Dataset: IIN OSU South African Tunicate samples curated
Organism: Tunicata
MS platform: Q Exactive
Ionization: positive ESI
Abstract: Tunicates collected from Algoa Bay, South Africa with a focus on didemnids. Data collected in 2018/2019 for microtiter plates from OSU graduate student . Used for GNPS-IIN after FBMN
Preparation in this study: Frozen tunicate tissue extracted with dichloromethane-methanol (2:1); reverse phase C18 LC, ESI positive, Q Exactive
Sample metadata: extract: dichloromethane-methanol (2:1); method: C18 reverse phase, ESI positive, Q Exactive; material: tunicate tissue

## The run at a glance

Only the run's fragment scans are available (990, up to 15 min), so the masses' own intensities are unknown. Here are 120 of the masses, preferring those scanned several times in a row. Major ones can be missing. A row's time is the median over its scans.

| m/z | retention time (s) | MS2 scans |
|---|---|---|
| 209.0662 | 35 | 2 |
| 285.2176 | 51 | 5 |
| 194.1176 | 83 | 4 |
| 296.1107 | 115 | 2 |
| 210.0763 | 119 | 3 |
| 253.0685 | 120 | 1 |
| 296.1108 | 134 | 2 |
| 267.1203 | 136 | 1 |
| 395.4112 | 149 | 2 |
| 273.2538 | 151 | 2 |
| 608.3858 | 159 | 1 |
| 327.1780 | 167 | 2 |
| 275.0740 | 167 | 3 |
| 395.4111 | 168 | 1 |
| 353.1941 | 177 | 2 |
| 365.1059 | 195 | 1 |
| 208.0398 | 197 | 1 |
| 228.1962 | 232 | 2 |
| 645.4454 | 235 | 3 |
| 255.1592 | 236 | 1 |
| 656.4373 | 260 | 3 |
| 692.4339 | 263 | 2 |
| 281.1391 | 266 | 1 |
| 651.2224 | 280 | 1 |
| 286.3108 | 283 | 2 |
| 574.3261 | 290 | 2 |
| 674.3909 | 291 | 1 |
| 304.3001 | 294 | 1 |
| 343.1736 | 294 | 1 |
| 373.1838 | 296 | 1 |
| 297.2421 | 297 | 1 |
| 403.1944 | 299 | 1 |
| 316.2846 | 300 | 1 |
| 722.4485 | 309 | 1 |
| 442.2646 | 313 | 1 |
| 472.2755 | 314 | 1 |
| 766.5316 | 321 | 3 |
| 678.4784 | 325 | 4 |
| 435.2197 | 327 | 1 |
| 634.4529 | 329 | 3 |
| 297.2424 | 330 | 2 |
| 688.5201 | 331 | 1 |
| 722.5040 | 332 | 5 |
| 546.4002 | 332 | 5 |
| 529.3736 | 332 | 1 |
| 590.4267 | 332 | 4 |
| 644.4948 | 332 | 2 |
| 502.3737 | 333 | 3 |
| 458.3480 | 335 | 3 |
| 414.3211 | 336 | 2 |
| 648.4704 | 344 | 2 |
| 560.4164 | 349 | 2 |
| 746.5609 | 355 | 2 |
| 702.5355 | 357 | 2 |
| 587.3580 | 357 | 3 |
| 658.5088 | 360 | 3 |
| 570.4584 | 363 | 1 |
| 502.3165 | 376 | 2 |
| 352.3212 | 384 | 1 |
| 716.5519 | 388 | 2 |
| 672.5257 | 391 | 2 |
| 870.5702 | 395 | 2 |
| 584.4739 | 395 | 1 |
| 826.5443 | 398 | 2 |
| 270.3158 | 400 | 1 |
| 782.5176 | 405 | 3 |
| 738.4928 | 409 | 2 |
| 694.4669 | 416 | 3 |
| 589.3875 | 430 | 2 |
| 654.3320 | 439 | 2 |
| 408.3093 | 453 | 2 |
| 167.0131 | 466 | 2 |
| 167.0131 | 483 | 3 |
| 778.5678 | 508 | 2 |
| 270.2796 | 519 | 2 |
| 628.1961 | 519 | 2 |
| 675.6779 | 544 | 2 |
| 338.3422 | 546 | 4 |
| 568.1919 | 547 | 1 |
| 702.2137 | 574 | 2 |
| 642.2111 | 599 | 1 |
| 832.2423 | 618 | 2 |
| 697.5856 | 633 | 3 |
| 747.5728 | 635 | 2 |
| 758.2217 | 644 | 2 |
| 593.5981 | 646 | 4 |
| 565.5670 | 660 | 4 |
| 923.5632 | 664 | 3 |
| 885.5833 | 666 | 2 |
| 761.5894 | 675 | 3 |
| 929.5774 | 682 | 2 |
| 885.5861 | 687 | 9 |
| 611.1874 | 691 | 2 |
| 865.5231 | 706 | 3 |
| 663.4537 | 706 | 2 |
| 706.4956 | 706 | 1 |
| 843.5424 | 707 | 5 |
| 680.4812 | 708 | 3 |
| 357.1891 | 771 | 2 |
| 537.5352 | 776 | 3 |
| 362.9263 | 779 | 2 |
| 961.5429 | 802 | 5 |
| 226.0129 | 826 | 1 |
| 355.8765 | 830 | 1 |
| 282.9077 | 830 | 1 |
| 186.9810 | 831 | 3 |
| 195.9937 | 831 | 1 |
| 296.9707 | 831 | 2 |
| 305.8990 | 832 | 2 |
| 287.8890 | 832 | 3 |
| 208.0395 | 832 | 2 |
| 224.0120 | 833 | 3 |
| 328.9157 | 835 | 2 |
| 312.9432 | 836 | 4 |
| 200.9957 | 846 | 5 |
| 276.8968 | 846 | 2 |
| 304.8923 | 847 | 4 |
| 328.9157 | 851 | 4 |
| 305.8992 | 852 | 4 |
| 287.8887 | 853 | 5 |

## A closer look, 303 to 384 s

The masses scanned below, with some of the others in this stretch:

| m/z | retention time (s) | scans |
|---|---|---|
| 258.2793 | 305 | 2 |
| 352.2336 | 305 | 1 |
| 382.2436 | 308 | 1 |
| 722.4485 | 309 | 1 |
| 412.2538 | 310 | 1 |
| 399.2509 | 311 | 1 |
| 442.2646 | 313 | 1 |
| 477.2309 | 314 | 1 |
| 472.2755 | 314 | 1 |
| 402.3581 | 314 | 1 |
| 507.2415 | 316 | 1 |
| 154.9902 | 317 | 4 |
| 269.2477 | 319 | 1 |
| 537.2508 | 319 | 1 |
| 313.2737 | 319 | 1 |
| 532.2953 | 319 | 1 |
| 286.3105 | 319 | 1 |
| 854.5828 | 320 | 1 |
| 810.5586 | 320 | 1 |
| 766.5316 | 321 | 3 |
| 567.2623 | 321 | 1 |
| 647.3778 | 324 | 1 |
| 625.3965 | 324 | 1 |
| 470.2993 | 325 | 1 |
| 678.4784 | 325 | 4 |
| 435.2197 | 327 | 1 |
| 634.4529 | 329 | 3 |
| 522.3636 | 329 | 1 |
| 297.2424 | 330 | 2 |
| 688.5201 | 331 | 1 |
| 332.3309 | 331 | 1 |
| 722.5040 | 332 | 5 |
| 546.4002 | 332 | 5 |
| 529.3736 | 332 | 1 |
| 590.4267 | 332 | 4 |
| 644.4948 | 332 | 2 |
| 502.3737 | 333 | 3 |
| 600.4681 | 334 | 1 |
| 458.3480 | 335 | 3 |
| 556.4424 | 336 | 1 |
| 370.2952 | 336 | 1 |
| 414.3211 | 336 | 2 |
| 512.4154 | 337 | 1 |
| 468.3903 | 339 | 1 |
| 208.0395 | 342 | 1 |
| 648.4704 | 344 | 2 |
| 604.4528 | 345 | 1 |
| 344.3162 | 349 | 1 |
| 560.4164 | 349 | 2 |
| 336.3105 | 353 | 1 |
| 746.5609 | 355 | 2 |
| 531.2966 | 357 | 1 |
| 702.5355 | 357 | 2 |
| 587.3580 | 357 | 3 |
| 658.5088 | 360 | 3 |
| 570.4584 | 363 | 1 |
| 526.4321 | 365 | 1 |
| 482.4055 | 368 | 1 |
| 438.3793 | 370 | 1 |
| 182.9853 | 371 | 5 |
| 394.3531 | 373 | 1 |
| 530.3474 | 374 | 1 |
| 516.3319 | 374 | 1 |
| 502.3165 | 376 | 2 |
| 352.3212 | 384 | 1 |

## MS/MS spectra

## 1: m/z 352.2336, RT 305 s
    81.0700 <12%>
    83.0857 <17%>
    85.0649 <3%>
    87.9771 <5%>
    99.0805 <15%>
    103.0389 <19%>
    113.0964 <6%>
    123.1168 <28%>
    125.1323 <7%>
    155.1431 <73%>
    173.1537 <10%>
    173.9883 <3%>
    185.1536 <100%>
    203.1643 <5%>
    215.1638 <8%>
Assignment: C16H34NO7+; most likely C16H30O7 as [M+NH4]+. No structure assigned.

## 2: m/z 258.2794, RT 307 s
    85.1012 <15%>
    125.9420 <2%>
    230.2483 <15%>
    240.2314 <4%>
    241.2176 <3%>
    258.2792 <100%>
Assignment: Composition C16H36NO+; not identified further.

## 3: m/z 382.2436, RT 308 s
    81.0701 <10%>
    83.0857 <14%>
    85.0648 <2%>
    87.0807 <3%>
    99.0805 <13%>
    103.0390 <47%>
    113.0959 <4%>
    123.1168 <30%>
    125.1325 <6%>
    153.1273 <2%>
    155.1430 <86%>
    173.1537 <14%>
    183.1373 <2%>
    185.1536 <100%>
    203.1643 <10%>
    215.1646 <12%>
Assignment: C17H36NO8+; most likely C17H32O8 as [M+NH4]+. No structure assigned.

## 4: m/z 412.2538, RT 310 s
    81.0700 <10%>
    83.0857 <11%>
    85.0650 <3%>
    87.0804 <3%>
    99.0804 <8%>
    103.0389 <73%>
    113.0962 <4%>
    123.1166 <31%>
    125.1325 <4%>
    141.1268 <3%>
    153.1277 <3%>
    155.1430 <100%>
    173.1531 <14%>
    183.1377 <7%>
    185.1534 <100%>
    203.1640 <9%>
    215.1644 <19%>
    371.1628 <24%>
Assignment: C18H38NO9+; most likely C18H34O9 as [M+NH4]+. No structure assigned.

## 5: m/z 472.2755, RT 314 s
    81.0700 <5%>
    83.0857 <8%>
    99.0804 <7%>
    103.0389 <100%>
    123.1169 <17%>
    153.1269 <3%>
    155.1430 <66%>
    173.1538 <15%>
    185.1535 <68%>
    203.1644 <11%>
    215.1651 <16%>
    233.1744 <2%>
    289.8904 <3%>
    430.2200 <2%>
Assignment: C20H42NO11+; most likely C20H38O11 as [M+NH4]+. No structure assigned.

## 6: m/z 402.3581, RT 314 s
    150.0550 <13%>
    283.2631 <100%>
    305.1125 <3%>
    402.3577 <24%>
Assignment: Candidate ion formulas, none certain: C23H48NO4+, score 0.86. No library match.

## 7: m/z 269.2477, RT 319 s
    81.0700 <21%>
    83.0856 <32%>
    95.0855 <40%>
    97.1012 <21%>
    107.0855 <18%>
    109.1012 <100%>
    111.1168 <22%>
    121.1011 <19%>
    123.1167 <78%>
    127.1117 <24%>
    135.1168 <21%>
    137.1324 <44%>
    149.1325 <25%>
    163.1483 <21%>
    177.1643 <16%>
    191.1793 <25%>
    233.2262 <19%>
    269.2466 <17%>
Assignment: Composition C17H33O2+; not identified further.

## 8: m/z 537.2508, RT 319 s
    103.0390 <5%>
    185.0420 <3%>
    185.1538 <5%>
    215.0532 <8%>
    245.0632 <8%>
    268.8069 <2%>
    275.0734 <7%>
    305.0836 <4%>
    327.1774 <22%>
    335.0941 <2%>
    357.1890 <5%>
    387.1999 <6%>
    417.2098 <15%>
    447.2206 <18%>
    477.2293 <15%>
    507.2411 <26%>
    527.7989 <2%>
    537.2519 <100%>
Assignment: Mass differences fit CH2O to 507.2411, C2H4O2 to 477.2293. Best ion formula, uncertain: C22H42NaO13+.

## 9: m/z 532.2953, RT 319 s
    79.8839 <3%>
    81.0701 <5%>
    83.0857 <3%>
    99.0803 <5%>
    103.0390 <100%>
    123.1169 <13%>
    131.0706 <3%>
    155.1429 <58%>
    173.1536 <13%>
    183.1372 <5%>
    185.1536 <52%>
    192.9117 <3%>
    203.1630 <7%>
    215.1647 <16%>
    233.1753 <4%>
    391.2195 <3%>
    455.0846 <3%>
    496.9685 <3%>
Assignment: Low-mass fragments fit 173.1536 C10H21O2+, 155.1429 C10H19O+, 123.1169 C9H15+, 103.0390 C4H7O3+, 99.0803 C6H11O+. Candidate ion formulas, none certain: C26H46NO8S+, score 0.14. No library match.

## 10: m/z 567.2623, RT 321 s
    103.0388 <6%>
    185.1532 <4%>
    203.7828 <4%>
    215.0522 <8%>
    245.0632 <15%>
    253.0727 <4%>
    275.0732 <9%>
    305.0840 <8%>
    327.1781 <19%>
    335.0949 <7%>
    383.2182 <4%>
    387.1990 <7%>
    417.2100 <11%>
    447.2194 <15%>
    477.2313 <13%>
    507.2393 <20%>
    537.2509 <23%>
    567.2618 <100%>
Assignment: Mass differences fit CH2O to 537.2509, C2H4O2 to 507.2393, C6H12O6 to 387.1990. Low-mass fragments fit 103.0388 C4H7O3+. No confident formula. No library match.

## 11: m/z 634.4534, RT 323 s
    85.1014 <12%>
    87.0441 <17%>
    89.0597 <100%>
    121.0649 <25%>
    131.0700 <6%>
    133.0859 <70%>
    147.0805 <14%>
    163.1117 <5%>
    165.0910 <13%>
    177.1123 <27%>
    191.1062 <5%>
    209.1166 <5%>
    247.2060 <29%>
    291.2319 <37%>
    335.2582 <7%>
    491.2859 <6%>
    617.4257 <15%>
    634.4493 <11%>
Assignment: Level 2: Nonoxynol-9 | C33H60O10 | [M+NH4]+ | CCCCCCCCCc1ccc(OCCOCCOCCOCCOCCOCCOCCOCCOCCO)cc1

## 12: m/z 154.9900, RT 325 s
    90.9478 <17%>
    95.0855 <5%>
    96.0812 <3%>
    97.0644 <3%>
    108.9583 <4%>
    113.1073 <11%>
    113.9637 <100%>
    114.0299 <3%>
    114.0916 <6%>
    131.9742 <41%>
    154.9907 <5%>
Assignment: Reads as iron adduct ion (FeC4H7N2O+).

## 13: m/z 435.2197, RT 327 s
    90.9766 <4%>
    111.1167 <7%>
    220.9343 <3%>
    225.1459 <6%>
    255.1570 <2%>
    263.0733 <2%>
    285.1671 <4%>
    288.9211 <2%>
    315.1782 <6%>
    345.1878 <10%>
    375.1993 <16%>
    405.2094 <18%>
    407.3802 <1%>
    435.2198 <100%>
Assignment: Mass differences fit CH2O to 405.2094, C2H4O2 to 375.1993, C6H12O6 to 255.1570. C18H36NaO10+; most likely C18H36O10 as [M+Na]+. No structure assigned.

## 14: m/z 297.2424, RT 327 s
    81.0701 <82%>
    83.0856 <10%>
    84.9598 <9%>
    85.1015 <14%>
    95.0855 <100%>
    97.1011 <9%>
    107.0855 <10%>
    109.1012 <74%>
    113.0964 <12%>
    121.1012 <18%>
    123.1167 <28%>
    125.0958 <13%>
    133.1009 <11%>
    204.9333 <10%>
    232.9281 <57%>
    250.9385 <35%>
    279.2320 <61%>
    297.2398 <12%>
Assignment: Composition C18H33O3+; not identified further.

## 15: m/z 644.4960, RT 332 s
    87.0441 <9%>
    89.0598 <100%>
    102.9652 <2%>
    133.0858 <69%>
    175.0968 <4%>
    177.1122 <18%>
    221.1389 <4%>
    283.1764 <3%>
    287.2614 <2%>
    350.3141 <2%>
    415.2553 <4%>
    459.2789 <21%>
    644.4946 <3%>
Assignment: C32H70NO11+; most likely C32H66O11 as [M+NH4]+. No structure assigned. Likely class: Organooxygen compounds.
Candidates for C32H66O11 [M+NH4]+, with the chance of each: CCCCCCCCCCCCOCCOCCOCCOCCOCCOCCOCCOCCOCCOCCO, p=0.37; CC(C)CC(C)CC(CC(C)C)OCCOCCOCCOCCOCCOCCOCCOCCOCCOCCO, p=0.06; CCCCCCCCCCC(C)OCCOCCOCCOCCOCCOCCOCCOCCOCCOCCO (in silico), p=0.04; other, p=0.53

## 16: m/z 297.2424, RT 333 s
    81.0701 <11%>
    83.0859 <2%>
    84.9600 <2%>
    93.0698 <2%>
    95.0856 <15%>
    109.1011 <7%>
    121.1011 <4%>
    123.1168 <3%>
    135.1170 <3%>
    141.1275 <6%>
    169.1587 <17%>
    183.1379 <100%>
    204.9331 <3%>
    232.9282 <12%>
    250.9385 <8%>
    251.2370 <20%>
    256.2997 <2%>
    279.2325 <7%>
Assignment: Composition C18H33O3+; not identified further.

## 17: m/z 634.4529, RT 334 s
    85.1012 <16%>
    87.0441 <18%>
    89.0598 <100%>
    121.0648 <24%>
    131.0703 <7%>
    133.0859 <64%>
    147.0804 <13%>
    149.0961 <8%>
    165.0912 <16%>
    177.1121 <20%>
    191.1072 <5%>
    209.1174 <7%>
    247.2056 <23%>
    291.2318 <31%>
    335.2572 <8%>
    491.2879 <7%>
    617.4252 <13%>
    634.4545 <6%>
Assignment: Level 2: Nonoxynol-9 | C33H60O10 | [M+NH4]+ | CCCCCCCCCc1ccc(OCCOCCOCCOCCOCCOCCOCCOCCOCCO)cc1

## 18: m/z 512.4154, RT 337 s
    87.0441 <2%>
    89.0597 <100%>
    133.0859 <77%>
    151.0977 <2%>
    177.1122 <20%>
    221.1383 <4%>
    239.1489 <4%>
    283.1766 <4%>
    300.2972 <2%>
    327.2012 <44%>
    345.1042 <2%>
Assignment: C26H58NO8+; most likely C26H54O8 as [M+NH4]+. No structure assigned.

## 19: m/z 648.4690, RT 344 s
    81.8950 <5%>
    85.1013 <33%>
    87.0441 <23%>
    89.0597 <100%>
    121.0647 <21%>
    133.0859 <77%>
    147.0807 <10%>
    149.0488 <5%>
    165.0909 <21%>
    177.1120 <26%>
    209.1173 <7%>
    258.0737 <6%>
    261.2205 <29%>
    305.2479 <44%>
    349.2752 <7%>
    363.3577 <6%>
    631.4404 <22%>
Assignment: Level 3: related to the [M+NH4]+ ion of Nonoxynol-9, CCCCCCCCCc1ccc(OCCOCCOCCOCCOCCOCCOCCOCCOCCO)cc1, with +CH2 (+14.0157 Da). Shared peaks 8, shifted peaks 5. So [M+NH4]+ of C34H62O10. Most simply one more CH2 (methylated form or homolog), position undetermined. The scaffold is a hypothesis.

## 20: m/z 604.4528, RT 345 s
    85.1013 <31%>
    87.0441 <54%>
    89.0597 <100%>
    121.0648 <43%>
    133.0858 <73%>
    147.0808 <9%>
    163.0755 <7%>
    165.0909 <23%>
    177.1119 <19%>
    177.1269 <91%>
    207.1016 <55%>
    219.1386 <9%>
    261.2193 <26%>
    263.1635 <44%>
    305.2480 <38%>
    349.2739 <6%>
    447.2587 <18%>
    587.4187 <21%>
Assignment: Low-mass fragments fit 133.0858 C6H13O3+, 121.0648 C8H9O+, 89.0597 C4H9O2+, 87.0441 C4H7O2+, 85.1013 C6H13+. No confident formula. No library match.

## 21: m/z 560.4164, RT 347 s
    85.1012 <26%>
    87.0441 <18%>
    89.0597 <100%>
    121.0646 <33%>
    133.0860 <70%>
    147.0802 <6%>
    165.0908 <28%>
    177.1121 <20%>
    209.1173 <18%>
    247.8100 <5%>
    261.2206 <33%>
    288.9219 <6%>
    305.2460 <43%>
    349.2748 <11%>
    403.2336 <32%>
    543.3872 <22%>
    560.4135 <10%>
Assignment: C30H58NO8+; most likely C30H54O8 as [M+NH4]+. No structure assigned.

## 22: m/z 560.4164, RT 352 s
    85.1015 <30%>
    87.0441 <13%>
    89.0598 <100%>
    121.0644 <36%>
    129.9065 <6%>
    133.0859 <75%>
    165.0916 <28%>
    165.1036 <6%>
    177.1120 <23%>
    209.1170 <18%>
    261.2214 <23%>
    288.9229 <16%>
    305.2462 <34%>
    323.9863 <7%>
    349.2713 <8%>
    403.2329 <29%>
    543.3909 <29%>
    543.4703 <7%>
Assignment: C30H58NO8+; most likely C30H54O8 as [M+NH4]+. No structure assigned.

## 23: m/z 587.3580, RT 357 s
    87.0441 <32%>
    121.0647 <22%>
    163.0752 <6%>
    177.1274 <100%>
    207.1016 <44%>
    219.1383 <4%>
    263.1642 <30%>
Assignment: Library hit: Cc1cc(CCC(=O)OCCOCCOCCOC(=O)CCc2cc(C)c(O)c(C(C)(C)C)c2)cc(C(C)(C)C)c1O; C34H50O8; [M+H]+.

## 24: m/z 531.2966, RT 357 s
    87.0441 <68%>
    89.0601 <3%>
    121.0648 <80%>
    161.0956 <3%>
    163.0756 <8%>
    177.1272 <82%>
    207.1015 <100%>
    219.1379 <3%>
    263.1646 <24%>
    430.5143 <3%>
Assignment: [M+H]+ of C30H42O8, probably Cc1cc(CCC(=O)OCCOCCOCCOC(=O)CCc2cc(C)c(O)c(C(C)(C)C)c2)ccc1O.
Candidates for C30H42O8 [M+H]+, with the chance of each: Cc1cc(CCC(=O)OCCOCCOCCOC(=O)CCc2cc(C)c(O)c(C(C)(C)C)c2)ccc1O, p=0.72; other, p=0.28

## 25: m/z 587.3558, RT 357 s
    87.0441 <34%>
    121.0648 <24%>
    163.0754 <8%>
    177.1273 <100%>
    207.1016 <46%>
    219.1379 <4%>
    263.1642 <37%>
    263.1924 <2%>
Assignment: Level 2: C34H50O8 | [M+H]+ | Cc1cc(CCC(=O)OCCOCCOCCOC(=O)CCc2cc(C)c(O)c(C(C)(C)C)c2)cc(C(C)(C)C)c1O

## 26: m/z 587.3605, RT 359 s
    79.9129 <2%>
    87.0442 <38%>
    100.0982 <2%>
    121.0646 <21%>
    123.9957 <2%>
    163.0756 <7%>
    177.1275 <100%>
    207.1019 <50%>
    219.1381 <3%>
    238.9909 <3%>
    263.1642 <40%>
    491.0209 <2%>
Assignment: C34H50O8, [M+H]+, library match (level 2). SMILES Cc1cc(CCC(=O)OCCOCCOCCOC(=O)CCc2cc(C)c(O)c(C(C)(C)C)c2)cc(C(C)(C)C)c1O

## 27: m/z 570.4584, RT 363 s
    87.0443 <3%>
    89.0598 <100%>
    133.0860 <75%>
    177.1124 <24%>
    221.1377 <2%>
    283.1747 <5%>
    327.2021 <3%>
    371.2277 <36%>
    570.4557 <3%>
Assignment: C29H64NO9+; most likely C29H60O9 as [M+NH4]+. No structure assigned. Likely class: Organooxygen compounds.
Candidates for C29H60O9 [M+NH4]+, with the chance of each: CCCCCCCCCCCC(C)OCCOCCOCCOCCOCCOCCOCCOCCO, p=0.26; CCCCCCCCCCCCCOCCOCCOCCOCCOCCOCCOCCOCCO, p=0.14; CCCCCCCCCCC(CC)OCCOCCOCCOCCOCCOCCOCCOCCO (in silico), p=0.04; CCCCCCC(CCCCCC)OCCOCCOCCOCCOCCOCCOCCOCCO (in silico), p=0.03; other, p=0.53

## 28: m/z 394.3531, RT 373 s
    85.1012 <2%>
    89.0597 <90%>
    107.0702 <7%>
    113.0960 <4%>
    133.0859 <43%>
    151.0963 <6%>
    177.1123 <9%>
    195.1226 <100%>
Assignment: C21H48NO5+; most likely C21H44O5 as [M+NH4]+. No structure assigned.
Candidates for C21H44O5 [M+NH4]+, with the chance of each: 2-[2-[2-(2-tridecoxyethoxy)ethoxy]ethoxy]ethanol, CCCCCCCCCCCCCOCCOCCOCCOCCO, p=0.13; 2-[2-[2-(2-tridecan-7-yloxyethoxy)ethoxy]ethoxy]ethanol, CCCCCCC(CCCCCC)OCCOCCOCCOCCO, p=0.06; CCCCCCCCCCCC(C)OCCOCCOCCOCCO (in silico), p=0.04; other, p=0.77

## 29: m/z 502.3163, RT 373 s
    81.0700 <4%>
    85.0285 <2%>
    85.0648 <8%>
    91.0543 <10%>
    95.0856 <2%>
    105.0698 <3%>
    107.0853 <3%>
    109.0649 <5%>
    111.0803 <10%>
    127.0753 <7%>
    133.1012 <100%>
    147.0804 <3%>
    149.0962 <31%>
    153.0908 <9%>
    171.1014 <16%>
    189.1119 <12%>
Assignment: Level 3: C29H40O6 | [M+NH4]+ | CCCc1ccc(C2OC(C(O)CO)C3OC(c4ccc(CCC)cc4)OC(CCC)C3O2)cc1 or isomer

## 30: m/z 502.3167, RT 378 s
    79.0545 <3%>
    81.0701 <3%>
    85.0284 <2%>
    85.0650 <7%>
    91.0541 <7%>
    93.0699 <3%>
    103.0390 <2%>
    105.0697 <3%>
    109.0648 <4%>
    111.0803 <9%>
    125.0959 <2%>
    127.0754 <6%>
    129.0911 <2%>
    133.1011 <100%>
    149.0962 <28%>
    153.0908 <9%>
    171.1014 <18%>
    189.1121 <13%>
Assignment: Level 3: C29H40O6 | [M+NH4]+ | CCCc1ccc(C2OC(C(O)CO)C3OC(c4ccc(CCC)cc4)OC(CCC)C3O2)cc1 or isomer

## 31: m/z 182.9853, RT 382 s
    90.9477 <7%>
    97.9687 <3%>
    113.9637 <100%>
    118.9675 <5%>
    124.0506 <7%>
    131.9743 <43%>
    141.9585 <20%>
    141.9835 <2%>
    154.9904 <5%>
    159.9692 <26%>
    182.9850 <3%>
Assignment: Likely inorganic or metal-containing ion.

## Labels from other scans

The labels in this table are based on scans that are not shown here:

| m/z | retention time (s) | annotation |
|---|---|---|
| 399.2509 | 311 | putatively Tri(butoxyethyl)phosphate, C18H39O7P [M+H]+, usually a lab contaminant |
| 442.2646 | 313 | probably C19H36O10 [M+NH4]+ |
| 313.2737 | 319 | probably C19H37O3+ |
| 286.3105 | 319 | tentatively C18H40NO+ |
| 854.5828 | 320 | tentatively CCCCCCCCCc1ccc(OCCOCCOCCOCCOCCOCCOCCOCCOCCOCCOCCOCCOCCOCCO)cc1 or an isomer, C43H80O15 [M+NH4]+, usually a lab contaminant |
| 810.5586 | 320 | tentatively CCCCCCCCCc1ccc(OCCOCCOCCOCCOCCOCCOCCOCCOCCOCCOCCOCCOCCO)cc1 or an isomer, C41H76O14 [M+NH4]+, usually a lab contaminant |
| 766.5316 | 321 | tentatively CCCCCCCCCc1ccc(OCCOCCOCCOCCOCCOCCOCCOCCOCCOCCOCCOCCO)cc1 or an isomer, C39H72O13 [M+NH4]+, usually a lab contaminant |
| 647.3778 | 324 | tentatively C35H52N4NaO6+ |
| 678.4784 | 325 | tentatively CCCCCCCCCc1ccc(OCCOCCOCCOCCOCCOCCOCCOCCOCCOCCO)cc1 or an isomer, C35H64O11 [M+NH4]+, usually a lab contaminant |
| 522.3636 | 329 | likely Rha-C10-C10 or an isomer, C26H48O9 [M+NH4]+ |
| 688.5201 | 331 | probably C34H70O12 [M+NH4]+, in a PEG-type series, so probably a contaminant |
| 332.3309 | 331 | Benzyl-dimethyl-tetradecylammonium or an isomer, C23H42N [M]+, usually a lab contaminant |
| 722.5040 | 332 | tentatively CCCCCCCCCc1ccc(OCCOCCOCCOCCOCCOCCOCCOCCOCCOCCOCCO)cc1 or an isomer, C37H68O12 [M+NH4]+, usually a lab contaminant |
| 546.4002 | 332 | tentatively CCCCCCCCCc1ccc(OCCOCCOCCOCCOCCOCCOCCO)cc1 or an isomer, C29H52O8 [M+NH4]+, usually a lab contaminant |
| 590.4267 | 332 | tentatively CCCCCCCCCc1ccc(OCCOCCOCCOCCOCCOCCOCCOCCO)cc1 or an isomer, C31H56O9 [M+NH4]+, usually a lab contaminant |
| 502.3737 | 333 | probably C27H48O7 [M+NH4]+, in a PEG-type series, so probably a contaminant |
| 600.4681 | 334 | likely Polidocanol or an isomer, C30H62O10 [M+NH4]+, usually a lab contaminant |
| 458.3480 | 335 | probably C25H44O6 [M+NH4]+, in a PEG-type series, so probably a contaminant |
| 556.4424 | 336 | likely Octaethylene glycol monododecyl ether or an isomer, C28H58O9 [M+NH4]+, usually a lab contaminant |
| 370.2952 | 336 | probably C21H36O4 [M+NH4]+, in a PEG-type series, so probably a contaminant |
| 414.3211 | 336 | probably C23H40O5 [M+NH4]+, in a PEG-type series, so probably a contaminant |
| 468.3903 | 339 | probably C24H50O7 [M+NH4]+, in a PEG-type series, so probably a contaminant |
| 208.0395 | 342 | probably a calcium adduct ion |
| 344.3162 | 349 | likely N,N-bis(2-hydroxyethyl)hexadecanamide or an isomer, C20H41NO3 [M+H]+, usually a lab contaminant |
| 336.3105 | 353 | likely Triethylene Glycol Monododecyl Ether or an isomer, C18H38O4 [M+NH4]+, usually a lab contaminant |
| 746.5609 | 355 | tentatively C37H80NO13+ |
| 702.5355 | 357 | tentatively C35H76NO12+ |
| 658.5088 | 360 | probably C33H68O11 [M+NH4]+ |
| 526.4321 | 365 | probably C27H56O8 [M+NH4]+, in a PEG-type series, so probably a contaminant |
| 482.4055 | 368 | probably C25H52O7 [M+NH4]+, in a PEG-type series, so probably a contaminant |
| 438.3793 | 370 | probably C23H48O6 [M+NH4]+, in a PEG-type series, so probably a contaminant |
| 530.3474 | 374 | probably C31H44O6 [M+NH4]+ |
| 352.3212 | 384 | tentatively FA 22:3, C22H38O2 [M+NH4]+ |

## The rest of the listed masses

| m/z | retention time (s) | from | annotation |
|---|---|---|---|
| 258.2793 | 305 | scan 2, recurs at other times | C16H36NO+ (perhaps background, or a peak's tail) |
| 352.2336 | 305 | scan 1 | probably C16H30O7 [M+NH4]+ |
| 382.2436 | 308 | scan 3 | probably C17H32O8 [M+NH4]+ |
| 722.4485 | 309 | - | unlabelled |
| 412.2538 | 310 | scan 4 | probably C18H34O9 [M+NH4]+ |
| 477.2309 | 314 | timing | probably [M+Na]+ of the molecule that gives 472.2755 (C20H38O11) |
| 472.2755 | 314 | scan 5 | probably C20H38O11 [M+NH4]+ |
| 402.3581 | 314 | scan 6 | unlabelled |
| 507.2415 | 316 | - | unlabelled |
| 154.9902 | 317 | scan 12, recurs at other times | probably an iron adduct ion (perhaps background, or a peak's tail) |
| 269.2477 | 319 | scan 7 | C17H33O2+ |
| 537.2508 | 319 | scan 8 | tentatively C22H42NaO13+ |
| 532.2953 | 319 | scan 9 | unlabelled |
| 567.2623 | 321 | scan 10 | unlabelled |
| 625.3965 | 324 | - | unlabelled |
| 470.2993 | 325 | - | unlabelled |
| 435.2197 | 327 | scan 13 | probably C18H36O10 [M+Na]+ |
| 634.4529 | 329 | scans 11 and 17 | putatively Nonoxynol-9, C33H60O10 [M+NH4]+, usually a lab contaminant |
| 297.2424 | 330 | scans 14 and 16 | C18H33O3+ |
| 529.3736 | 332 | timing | probably [M+H]+ of the molecule that gives 546.4002 (tentatively CCCCCCCCCc1ccc(OCCOCCOCCOCCOCCOCCOCCO)cc1 or an isomer), usually a lab contaminant |
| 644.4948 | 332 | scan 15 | probably C32H66O11 [M+NH4]+, in a PEG-type series, so probably a contaminant |
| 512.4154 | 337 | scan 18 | probably C26H54O8 [M+NH4]+, in a PEG-type series, so probably a contaminant |
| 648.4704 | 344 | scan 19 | probably C34H62O10 [M+NH4]+ |
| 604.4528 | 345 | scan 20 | unlabelled |
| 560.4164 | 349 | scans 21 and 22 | probably C30H54O8 [M+NH4]+ |
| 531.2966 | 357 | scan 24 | likely Cc1cc(CCC(=O)OCCOCCOCCOC(=O)CCc2cc(C)c(O)c(C(C)(C)C)c2)ccc1O, C30H42O8 [M+H]+, usually a lab contaminant |
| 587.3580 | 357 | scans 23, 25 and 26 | putatively Cc1cc(CCC(=O)OCCOCCOCCOC(=O)CCc2cc(C)c(O)c(C(C)(C)C)c2)cc(C(C)(C)C)c1O, C34H50O8 [M+H]+, usually a lab contaminant |
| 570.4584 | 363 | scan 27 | probably C29H60O9 [M+NH4]+, in a PEG-type series, so probably a contaminant |
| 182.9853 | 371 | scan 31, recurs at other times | probably an inorganic or metal-containing ion (perhaps background, or a peak's tail) |
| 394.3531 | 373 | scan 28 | probably C21H44O5 [M+NH4]+, in a PEG-type series, so probably a contaminant |
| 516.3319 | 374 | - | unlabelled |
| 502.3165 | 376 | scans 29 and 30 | tentatively CCCc1ccc(C2OC(C(O)CO)C3OC(c4ccc(CCC)cc4)OC(CCC)C3O2)cc1 or an isomer, C29H40O6 [M+NH4]+ |

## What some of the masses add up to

- At 314 s, 2 masses probably come from one molecule, C20H38O11: 472.2755 [M+NH4]+ and 477.2309 [M+Na]+.
- At 332 s, 2 masses probably come from one molecule, tentatively CCCCCCCCCc1ccc(OCCOCCOCCOCCOCCOCCOCCO)cc1 or an isomer (C29H52O8), usually a lab contaminant: 546.4002 [M+NH4]+ and 529.3736 [M+H]+.